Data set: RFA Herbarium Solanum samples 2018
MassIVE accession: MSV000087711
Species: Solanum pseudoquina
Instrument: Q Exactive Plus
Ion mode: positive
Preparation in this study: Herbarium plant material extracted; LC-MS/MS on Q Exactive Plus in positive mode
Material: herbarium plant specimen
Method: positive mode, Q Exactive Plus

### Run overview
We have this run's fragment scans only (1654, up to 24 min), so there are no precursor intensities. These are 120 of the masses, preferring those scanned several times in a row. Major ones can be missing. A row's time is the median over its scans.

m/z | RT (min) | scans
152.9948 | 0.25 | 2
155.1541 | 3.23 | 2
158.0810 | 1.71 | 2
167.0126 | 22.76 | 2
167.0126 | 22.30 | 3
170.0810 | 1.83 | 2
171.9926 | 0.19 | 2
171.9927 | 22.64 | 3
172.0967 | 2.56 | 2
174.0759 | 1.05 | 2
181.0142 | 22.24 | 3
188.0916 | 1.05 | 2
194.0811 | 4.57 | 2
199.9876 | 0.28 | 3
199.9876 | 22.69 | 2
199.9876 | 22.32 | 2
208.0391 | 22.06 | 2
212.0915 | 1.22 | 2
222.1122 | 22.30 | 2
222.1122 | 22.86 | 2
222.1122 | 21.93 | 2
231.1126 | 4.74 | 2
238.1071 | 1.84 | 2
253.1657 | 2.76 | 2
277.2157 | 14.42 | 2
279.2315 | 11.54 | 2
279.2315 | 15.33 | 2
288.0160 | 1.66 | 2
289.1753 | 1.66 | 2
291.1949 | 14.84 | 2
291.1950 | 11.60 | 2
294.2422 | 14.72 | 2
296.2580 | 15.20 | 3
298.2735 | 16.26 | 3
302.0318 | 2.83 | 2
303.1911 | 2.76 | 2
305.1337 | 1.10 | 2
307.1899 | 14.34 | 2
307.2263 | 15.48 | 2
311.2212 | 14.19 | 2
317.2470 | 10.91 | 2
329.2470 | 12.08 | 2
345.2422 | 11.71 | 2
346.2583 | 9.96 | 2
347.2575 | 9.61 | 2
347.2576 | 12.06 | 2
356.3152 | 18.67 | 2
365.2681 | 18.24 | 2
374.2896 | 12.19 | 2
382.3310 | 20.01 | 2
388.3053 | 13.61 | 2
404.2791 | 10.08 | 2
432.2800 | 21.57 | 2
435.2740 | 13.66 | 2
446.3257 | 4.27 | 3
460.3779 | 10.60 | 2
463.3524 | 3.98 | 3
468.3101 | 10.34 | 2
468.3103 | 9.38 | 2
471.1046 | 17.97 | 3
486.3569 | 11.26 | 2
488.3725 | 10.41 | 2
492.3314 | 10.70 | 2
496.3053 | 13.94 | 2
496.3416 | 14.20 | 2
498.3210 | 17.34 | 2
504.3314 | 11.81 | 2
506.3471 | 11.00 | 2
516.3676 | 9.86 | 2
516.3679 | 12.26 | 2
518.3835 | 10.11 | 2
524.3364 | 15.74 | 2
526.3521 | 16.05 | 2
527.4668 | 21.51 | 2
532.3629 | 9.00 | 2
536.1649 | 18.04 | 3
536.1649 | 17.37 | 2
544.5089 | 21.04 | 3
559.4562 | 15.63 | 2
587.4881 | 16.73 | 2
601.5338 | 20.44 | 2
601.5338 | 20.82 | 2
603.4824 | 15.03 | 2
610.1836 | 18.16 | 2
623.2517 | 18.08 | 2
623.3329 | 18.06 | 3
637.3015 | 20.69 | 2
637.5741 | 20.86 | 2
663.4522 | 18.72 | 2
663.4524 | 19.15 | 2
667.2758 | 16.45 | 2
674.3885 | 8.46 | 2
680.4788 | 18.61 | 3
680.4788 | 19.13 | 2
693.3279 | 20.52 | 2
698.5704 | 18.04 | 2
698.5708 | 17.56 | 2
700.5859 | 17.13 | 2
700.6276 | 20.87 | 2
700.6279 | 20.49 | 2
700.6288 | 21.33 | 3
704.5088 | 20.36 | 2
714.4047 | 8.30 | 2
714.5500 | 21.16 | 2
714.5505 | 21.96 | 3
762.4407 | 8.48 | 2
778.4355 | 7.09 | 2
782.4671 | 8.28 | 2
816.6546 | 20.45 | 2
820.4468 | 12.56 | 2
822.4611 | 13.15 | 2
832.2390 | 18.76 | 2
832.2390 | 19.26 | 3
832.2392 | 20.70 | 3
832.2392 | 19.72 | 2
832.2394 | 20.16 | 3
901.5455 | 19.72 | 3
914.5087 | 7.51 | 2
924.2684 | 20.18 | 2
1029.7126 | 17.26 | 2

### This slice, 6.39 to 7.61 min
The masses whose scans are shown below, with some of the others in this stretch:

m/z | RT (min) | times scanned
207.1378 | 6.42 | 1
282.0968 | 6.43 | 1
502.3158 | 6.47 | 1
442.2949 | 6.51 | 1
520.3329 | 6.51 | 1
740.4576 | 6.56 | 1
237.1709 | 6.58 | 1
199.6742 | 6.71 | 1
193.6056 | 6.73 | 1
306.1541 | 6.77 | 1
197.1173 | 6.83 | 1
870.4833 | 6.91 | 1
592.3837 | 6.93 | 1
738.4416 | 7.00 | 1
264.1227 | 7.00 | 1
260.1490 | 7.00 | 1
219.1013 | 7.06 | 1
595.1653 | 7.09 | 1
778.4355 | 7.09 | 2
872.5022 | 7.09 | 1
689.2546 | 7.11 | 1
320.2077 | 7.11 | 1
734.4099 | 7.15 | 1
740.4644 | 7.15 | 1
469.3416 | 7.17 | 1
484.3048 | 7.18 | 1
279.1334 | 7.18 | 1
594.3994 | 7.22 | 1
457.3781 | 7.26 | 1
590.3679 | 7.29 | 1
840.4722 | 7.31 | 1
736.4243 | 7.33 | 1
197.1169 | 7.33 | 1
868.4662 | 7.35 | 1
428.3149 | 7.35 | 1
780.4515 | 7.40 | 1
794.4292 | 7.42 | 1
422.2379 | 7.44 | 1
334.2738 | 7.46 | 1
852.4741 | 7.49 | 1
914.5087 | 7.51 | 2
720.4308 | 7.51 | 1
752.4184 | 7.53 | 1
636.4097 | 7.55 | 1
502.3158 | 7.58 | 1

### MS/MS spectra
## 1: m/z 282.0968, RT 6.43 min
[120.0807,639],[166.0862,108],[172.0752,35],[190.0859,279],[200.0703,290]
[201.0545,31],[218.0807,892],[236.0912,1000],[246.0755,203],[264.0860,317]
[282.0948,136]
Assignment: Likely formula C13H15NO6 ([M+H]+, ion C13H16NO6+). Estimated probability 0.98.
Structure candidates for C13H15NO6 [M+H]+, most likely first: 15% O=C(O)CC(O)C(=O)NC(Cc1ccccc1)C(=O)O (in silico); 7% O=C(CC(O)C(=O)O)NC(Cc1ccccc1)C(=O)O (in silico); 78% not listed
Fragment ions: 282.0948 precursor; 264.0860 C13H14NO5+; 246.0755 C13H12NO4+; 236.0912 C12H14NO4+; 218.0807 C12H12NO3+; 200.0703 C12H10NO2+; 190.0859 C11H12NO2+; 166.0862 C9H12NO2+; 120.0807 C8H10N+

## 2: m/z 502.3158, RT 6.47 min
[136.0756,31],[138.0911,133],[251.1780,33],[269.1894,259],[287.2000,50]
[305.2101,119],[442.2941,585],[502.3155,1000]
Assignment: Tentative composition C29H44NO6+. Estimated probability 0.74.
Fragment ions: 502.3155 precursor; 442.2941 C27H40NO4+; 305.2101 C19H29O3+; 287.2000 C19H27O2+; 269.1894 C19H25O+; 138.0911 C8H12NO+; 136.0756 C8H10NO+

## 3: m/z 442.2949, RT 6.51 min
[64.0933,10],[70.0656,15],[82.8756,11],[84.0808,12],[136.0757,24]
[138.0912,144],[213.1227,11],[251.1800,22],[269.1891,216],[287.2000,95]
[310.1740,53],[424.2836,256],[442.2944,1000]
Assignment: Composition C27H40NO4+; not identified further. Estimated probability 0.96.
Fragment ions: 442.2944 precursor; 424.2836 C27H38NO3+; 287.2000 C19H27O2+; 269.1891 C19H25O+; 251.1800 C19H23+; 138.0912 C8H12NO+; 136.0757 C8H10NO+; 84.0808 C5H10N+; 70.0656 C4H8N+

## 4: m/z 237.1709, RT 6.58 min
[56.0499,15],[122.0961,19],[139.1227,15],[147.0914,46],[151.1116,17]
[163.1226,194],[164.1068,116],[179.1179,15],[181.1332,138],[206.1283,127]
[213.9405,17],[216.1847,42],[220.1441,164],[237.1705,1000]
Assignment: Tentative composition C12H21N4O+. Estimated probability 0.82.
Fragment ions: 237.1705 precursor; 220.1441 C12H18N3O+; 206.1283 C11H16N3O+; 181.1332 C10H17N2O+; 179.1179 C10H15N2O+; 164.1068 C10H14NO+; 163.1226 C10H15N2+; 151.1116 C10H15O+; 147.0914 C9H11N2+; 139.1227 C8H15N2+; 122.0961 C8H12N+; 56.0499 C3H6N+

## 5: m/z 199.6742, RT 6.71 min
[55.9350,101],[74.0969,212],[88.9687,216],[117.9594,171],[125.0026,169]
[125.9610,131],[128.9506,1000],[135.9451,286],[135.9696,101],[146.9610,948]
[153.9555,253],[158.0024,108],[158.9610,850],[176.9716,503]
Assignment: Reads as inorganic or metal-containing ion. Estimated probability 0.65.

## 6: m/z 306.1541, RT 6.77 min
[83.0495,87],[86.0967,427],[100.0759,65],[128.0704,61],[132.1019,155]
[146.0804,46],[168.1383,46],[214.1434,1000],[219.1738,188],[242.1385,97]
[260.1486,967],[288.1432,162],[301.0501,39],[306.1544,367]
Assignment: Likely formula C13H23NO7 ([M+H]+, ion C13H24NO7+). Estimated probability 0.99.
Fragment ions: 306.1544 precursor; 288.1432 C13H22NO6+; 260.1486 C12H22NO5+; 242.1385 C12H20NO4+; 214.1434 C11H20NO3+; 168.1383 C10H18NO+; 146.0804 C6H12NO3+; 132.1019 C6H14NO2+; 128.0704 C6H10NO2+; 100.0759 C5H10NO+; 86.0967 C5H12N+; 83.0495 C5H7O+

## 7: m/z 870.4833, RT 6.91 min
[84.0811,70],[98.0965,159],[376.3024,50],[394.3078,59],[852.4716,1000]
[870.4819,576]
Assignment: Losses from the precursor: H2O to 852.4716. Low-mass fragments fit 98.0965 C6H12N+, 84.0811 C5H10N+. No formula scored well. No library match.

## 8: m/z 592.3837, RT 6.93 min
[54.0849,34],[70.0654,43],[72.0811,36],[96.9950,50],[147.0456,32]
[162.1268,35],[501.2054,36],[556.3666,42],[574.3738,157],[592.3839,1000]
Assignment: Tentative composition C33H54NO8+. Estimated probability 0.68.
Structure candidates for C33H53NO8 [M+H]+, most likely first: 12% CC1CCC2(C)N(C1)CC1C3CC4C(CC(=O)C5CC(OC6OC(O)C(O)C(O)C6O)CCC54C)C3CCC1C2(C)O; 88% not listed
Fragment ions: 592.3839 precursor; 574.3738 C33H52NO7+; 162.1268 C11H16N+; 72.0811 C4H10N+; 70.0654 C4H8N+

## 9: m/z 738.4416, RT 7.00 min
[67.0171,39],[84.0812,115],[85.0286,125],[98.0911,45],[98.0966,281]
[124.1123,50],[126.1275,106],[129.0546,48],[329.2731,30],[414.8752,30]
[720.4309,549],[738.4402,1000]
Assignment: Likely formula C39H63NO12 ([M+H]+, ion C39H64NO12+). Estimated probability 0.96.
Structure candidates for C39H63NO12 [M+H]+, most likely first: 13% CC1CCC(C(C)C2C(O)CC3C4CC=C5CC(OC6OC(CO)C(OC7OC(CO)C(O)C(O)C7O)C(O)C6O)CCC5(C)C4CCC32C)=NC1; 87% not listed
Fragment ions: 738.4402 precursor; 720.4309 C39H62NO11+; 129.0546 C6H9O3+; 126.1275 C8H16N+; 124.1123 C8H14N+; 98.0966 C6H12N+; 85.0286 C4H5O2+; 84.0812 C5H10N+; 67.0171 C4H3O+

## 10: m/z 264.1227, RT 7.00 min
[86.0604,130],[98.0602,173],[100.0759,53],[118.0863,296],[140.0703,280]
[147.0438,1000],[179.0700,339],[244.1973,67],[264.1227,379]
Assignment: Composition C14H18NO4+; not identified further. Estimated probability 0.98.
Fragment ions: 264.1227 precursor; 179.0700 C10H11O3+; 147.0438 C9H7O2+; 140.0703 C7H10NO2+; 118.0863 C5H12NO2+; 100.0759 C5H10NO+; 98.0602 C5H8NO+; 86.0604 C4H8NO+

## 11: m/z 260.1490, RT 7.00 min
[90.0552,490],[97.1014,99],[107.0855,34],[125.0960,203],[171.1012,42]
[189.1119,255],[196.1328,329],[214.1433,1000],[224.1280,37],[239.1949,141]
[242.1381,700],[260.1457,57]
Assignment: Likely formula C12H21NO5 ([M+H]+, ion C12H22NO5+). Estimated probability 0.97. Likely class: Carboxylic acids and derivatives.
Structure candidates for C12H21NO5 [M+H]+, most likely first: 20% CC(NC(=O)CCCCCCCC(=O)O)C(=O)O (in silico); 80% not listed
Fragment ions: 242.1381 C12H20NO4+; 214.1433 C11H20NO3+; 196.1328 C11H18NO2+; 189.1119 C9H17O4+; 171.1012 C9H15O3+; 125.0960 C8H13O+; 97.1014 C7H13+; 90.0552 C3H8NO2+

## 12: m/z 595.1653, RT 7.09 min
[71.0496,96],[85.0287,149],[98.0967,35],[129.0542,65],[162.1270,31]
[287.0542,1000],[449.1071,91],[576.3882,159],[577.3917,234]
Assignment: Composition C27H31O15+; not identified further. Estimated probability 1.00.
Fragment ions: 449.1071 C21H21O11+; 287.0542 C15H11O6+; 129.0542 C6H9O3+; 85.0287 C4H5O2+; 71.0496 C4H7O+

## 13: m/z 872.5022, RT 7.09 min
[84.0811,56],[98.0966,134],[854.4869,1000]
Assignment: Low-mass fragments fit 98.0966 C6H12N+, 84.0811 C5H10N+. No formula scored well. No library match.

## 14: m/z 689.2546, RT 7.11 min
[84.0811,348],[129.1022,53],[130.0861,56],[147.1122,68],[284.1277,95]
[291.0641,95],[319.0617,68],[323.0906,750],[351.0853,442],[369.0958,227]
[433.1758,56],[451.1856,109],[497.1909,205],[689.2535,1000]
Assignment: Low-mass fragments fit 147.1122 C6H15N2O2+, 130.0861 C6H12NO2+, 129.1022 C6H13N2O+, 84.0811 C5H10N+. Commonly read as 84.0811 (lysine or pipecolate immonium), though other structures fit. Formula candidates: C33H41N2O14+, score 0.26. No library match.

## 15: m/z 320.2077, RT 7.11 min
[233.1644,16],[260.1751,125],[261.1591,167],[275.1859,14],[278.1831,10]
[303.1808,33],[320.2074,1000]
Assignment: Likely formula C16H25N5O2 ([M+H]+, ion C16H26N5O2+). Estimated probability 0.90.
Fragment ions: 320.2074 precursor; 303.1808 C16H23N4O2+; 275.1859 C15H23N4O+; 261.1591 C15H21N2O2+; 260.1751 C15H22N3O+; 233.1644 C14H21N2O+

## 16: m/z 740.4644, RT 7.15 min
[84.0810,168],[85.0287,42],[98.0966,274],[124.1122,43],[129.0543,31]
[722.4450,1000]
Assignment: Low-mass fragments fit 98.0966 C6H12N+, 84.0810 C5H10N+. Commonly read as 84.0810 (lysine or pipecolate immonium), though other structures fit. No formula scored well. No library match.

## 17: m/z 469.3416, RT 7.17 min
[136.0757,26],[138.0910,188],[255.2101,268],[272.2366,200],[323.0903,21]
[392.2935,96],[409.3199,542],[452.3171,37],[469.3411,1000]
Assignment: Likely formula C29H44N2O3 ([M+H]+, ion C29H45N2O3+). Estimated probability 0.98. Likely class: Steroids and steroid derivatives.
Structure candidates for C29H44N2O3 [M+H]+, most likely first: 21% CC(=O)OC1CC2C3CCC4CC(N)CCC4(C)C3CCC2(C)C1C(C)c1ncc(C)cc1O (in silico); 79% not listed
Fragment ions: 469.3411 precursor; 409.3199 C27H41N2O+; 392.2935 C27H38NO+; 272.2366 C19H30N+; 255.2101 C19H27+; 138.0910 C8H12NO+; 136.0757 C8H10NO+

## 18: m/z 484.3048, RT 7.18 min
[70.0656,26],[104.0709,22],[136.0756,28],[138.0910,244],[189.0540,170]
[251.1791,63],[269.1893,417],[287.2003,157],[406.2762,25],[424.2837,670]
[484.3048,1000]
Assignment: Composition C29H42NO5+; not identified further. Estimated probability 1.00.
Fragment ions: 484.3048 precursor; 424.2837 C27H38NO3+; 287.2003 C19H27O2+; 269.1893 C19H25O+; 251.1791 C19H23+; 189.0540 C11H9O3+; 138.0910 C8H12NO+; 136.0756 C8H10NO+

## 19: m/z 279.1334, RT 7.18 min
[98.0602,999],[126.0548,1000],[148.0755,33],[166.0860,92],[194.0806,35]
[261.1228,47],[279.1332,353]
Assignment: Likely formula C14H18N2O4 ([M+H]+, ion C14H19N2O4+). Estimated probability 0.84.
Fragment ions: 279.1332 precursor; 261.1228 C14H17N2O3+; 166.0860 C9H12NO2+; 126.0548 C6H8NO2+; 98.0602 C5H8NO+

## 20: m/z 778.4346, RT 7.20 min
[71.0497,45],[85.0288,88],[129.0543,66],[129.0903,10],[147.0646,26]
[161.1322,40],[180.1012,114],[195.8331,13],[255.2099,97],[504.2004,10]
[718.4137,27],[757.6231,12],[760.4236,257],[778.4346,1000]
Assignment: Losses from the precursor: H2O to 760.4236, C2H4O2 to 718.4137. Low-mass fragments fit 161.1322 C12H17+, 129.0543 C6H9O3+. No formula scored well. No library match.

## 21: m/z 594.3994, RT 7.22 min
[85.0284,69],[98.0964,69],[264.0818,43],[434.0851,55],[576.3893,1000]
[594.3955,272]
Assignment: Composition C33H56NO8+; not identified further. Estimated probability 0.96.
Fragment ions: 594.3955 precursor; 576.3893 C33H54NO7+; 98.0964 C6H12N+; 85.0284 C4H5O2+

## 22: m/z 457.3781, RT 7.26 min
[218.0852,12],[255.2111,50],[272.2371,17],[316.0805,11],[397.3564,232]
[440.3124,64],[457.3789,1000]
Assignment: Composition C29H49N2O2+; not identified further. Estimated probability 0.93.
Fragment ions: 457.3789 precursor; 397.3564 C27H45N2+; 272.2371 C19H30N+; 255.2111 C19H27+

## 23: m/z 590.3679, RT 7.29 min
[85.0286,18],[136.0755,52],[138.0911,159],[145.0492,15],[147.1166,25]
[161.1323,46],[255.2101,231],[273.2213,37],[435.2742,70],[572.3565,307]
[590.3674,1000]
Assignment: Tentative composition C33H52NO8+. Estimated probability 0.65.
Fragment ions: 590.3674 precursor; 572.3565 C33H50NO7+; 435.2742 C25H39O6+; 273.2213 C19H29O+; 255.2101 C19H27+; 161.1323 C12H17+; 147.1166 C11H15+; 145.0492 C6H9O4+; 138.0911 C8H12NO+; 136.0755 C8H10NO+; 85.0286 C4H5O2+

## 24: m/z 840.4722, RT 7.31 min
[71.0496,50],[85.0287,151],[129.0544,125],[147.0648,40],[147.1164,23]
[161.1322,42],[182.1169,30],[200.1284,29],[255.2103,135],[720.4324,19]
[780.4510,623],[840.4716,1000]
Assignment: Losses from the precursor: C2H4O2 to 780.4510. Low-mass fragments fit 161.1322 C12H17+, 147.0648 C6H11O4+, 129.0544 C6H9O3+, 85.0287 C4H5O2+. No formula scored well. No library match.

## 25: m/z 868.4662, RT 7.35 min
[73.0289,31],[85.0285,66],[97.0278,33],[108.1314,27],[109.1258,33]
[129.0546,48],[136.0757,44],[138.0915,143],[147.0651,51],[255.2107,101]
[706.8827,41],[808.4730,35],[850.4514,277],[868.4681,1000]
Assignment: Low-mass fragments fit 147.0651 C6H11O4+, 138.0915 C8H12NO+, 136.0757 C8H10NO+, 129.0546 C6H9O3+, 97.0278 C5H5O2+, 85.0285 C4H5O2+. Commonly read as 136.0757 (tyrosine immonium), though other structures fit. No formula scored well. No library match.

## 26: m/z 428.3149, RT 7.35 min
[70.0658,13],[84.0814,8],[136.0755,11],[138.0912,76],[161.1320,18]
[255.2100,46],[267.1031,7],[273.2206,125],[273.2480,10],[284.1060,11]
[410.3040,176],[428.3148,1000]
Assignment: Likely formula C27H41NO3 ([M+H]+, ion C27H42NO3+). Estimated probability 0.88.
Structure candidates for C27H41NO3 [M+H]+, most likely first: 17% Cc1cnc(C(C)C2C(O)CC3C4CCC5CC(O)CCC5(C)C4CCC32C)c(O)c1 (in silico); 83% not listed
Fragment ions: 428.3148 precursor; 410.3040 C27H40NO2+; 273.2206 C19H29O+; 255.2100 C19H27+; 161.1320 C12H17+; 138.0912 C8H12NO+; 136.0755 C8H10NO+; 84.0814 C5H10N+; 70.0658 C4H8N+

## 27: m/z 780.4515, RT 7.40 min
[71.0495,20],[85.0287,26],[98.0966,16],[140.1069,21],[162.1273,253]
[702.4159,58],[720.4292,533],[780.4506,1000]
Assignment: Losses from the precursor: C2H4O2 to 720.4292. Low-mass fragments fit 162.1273 C11H16N+. No formula scored well. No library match.

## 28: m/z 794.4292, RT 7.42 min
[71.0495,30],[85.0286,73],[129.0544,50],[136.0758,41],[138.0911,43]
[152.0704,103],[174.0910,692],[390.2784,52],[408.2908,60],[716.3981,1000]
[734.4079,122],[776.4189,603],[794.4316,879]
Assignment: Losses from the precursor: H2O to 776.4189, C2H4O2 to 734.4079. Low-mass fragments fit 152.0704 C8H10NO2+, 129.0544 C6H9O3+, 85.0286 C4H5O2+. No formula scored well. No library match.

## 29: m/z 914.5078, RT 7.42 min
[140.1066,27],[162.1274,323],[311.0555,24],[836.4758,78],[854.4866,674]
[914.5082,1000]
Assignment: Tentative composition C46H76NO17+. This scan alone may not settle the call. Estimated probability 0.74.
Structure candidates for C46H72O17 [M+NH4]+, most likely first: 7% CC(=O)OCC1OC(OC2C(CO)OC(OC3CCC4(C)C(=CCC5C4CCC4(C)C5CC5OC6(CCC(C)CO6)C(C)C54)C3)C(OC3OC(C)C(O)C(O)C3O)C2O)C(O)C1O; 3% CC1CCC2(CC3CC4C5CC=C6CC(OC7OC(C(=O)O)C(O)C(O)C7OC7OC(CO)C(O)C(O)C7OC7OC(C)C(O)C(O)C7O)CCC6(C)C5CCC4(C)C3C2C)OC1; 90% not listed
Fragment ions: 914.5082 precursor; 854.4866 C44H72NO15+; 162.1274 C11H16N+; 140.1066 C8H14NO+

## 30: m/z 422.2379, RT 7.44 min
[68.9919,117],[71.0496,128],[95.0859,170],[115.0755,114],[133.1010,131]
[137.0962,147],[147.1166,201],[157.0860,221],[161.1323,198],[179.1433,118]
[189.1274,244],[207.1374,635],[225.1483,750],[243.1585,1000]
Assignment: Tentative composition C19H36NO9+. Estimated probability 0.84.
Fragment ions: 243.1585 C13H23O4+; 225.1483 C13H21O3+; 207.1374 C13H19O2+; 189.1274 C13H17O+; 179.1433 C12H19O+; 161.1323 C12H17+; 157.0860 C8H13O3+; 147.1166 C11H15+; 137.0962 C9H13O+; 133.1010 C10H13+; 115.0755 C6H11O2+; 95.0859 C7H11+; 71.0496 C4H7O+

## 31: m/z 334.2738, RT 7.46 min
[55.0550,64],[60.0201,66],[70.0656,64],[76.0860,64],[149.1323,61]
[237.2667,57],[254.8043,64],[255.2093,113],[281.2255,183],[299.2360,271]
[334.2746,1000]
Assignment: Composition C21H36NO2+; not identified further. Estimated probability 1.00.
Fragment ions: 334.2746 precursor; 299.2360 C21H31O+; 281.2255 C21H29+; 149.1323 C11H17+; 55.0550 C4H7+

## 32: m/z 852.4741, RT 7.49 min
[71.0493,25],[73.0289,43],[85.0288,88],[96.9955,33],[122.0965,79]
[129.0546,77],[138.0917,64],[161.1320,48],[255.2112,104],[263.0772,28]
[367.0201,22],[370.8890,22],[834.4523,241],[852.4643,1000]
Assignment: Low-mass fragments fit 161.1320 C12H17+, 129.0546 C6H9O3+, 122.0965 C8H12N+, 71.0493 C4H7O+. No formula scored well. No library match.

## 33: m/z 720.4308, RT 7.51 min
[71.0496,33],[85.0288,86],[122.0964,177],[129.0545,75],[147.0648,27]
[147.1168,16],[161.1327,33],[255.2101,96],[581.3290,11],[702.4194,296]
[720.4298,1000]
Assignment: Tentative composition C39H62NO11+. Estimated probability 0.52.
Fragment ions: 720.4298 precursor; 702.4194 C39H60NO10+; 255.2101 C19H27+; 161.1327 C12H17+; 147.1168 C11H15+; 147.0648 C6H11O4+; 129.0545 C6H9O3+; 122.0964 C8H12N+; 85.0288 C4H5O2+; 71.0496 C4H7O+

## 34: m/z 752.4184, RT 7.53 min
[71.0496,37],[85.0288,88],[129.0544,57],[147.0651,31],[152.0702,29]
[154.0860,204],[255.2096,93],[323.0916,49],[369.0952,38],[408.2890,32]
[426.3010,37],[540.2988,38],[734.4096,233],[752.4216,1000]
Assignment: Low-mass fragments fit 154.0860 C8H12NO2+, 152.0702 C8H10NO2+, 147.0651 C6H11O4+, 129.0544 C6H9O3+, 85.0288 C4H5O2+. No formula scored well. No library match.

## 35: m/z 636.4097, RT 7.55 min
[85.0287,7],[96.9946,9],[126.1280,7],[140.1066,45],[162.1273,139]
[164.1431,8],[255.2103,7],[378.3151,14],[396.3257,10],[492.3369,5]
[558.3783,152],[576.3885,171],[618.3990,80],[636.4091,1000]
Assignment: Composition C35H58NO9+; not identified further. Estimated probability 0.97.
Fragment ions: 636.4091 precursor; 618.3990 C35H56NO8+; 576.3885 C33H54NO7+; 558.3783 C33H52NO6+; 396.3257 C27H42NO+; 378.3151 C27H40N+; 255.2103 C19H27+; 164.1431 C11H18N+; 162.1273 C11H16N+; 140.1066 C8H14NO+; 126.1280 C8H16N+; 85.0287 C4H5O2+

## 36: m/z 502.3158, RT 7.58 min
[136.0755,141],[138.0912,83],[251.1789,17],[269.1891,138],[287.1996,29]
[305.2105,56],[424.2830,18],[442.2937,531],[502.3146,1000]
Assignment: Tentative composition C29H44NO6+. Estimated probability 0.74.
Fragment ions: 502.3146 precursor; 442.2937 C27H40NO4+; 305.2105 C19H29O3+; 287.1996 C19H27O2+; 269.1891 C19H25O+; 138.0912 C8H12NO+; 136.0755 C8H10NO+

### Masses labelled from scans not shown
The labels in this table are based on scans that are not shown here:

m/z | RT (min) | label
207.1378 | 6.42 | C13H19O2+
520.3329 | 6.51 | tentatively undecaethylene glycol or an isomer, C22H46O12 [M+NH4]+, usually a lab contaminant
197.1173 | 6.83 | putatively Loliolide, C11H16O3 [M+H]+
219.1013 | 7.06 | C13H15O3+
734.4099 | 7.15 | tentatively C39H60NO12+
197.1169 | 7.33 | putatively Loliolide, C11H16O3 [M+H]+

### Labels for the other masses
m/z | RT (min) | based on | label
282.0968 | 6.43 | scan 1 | probably C13H15NO6 [M+H]+
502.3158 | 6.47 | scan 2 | tentatively C29H44NO6+
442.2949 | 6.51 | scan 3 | C27H40NO4+
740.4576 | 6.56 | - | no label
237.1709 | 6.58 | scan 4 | tentatively C12H21N4O+
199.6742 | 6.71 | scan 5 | probably an inorganic or metal-containing ion
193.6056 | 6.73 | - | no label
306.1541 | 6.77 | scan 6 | probably C13H23NO7 [M+H]+
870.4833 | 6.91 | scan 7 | no label
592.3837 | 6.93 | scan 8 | tentatively C33H54NO8+
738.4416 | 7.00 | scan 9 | probably C39H63NO12 [M+H]+
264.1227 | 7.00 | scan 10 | C14H18NO4+
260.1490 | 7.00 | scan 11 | probably C12H21NO5 [M+H]+
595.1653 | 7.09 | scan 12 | C27H31O15+
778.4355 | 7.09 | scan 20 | no label
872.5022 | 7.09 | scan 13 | no label
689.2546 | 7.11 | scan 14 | no label
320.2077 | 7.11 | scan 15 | probably C16H25N5O2 [M+H]+
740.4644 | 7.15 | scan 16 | no label
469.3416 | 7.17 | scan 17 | probably C29H44N2O3 [M+H]+
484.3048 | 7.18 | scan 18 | C29H42NO5+
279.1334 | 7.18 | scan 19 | probably C14H18N2O4 [M+H]+
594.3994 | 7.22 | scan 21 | C33H56NO8+
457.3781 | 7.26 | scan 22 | C29H49N2O2+
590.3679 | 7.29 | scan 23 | tentatively C33H52NO8+
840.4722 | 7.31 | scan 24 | no label
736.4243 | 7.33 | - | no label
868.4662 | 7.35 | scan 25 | no label
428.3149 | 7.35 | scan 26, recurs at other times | probably C27H41NO3 [M+H]+ (perhaps background, or a peak's tail)
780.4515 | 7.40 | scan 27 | no label
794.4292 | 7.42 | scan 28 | no label
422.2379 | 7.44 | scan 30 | tentatively C19H36NO9+
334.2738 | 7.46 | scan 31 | C21H36NO2+
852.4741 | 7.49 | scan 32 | no label
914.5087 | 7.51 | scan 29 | tentatively C46H76NO17+
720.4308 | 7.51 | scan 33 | tentatively C39H62NO11+
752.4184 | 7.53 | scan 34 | no label
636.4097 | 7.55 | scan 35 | C35H58NO9+
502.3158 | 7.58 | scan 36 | tentatively C29H44NO6+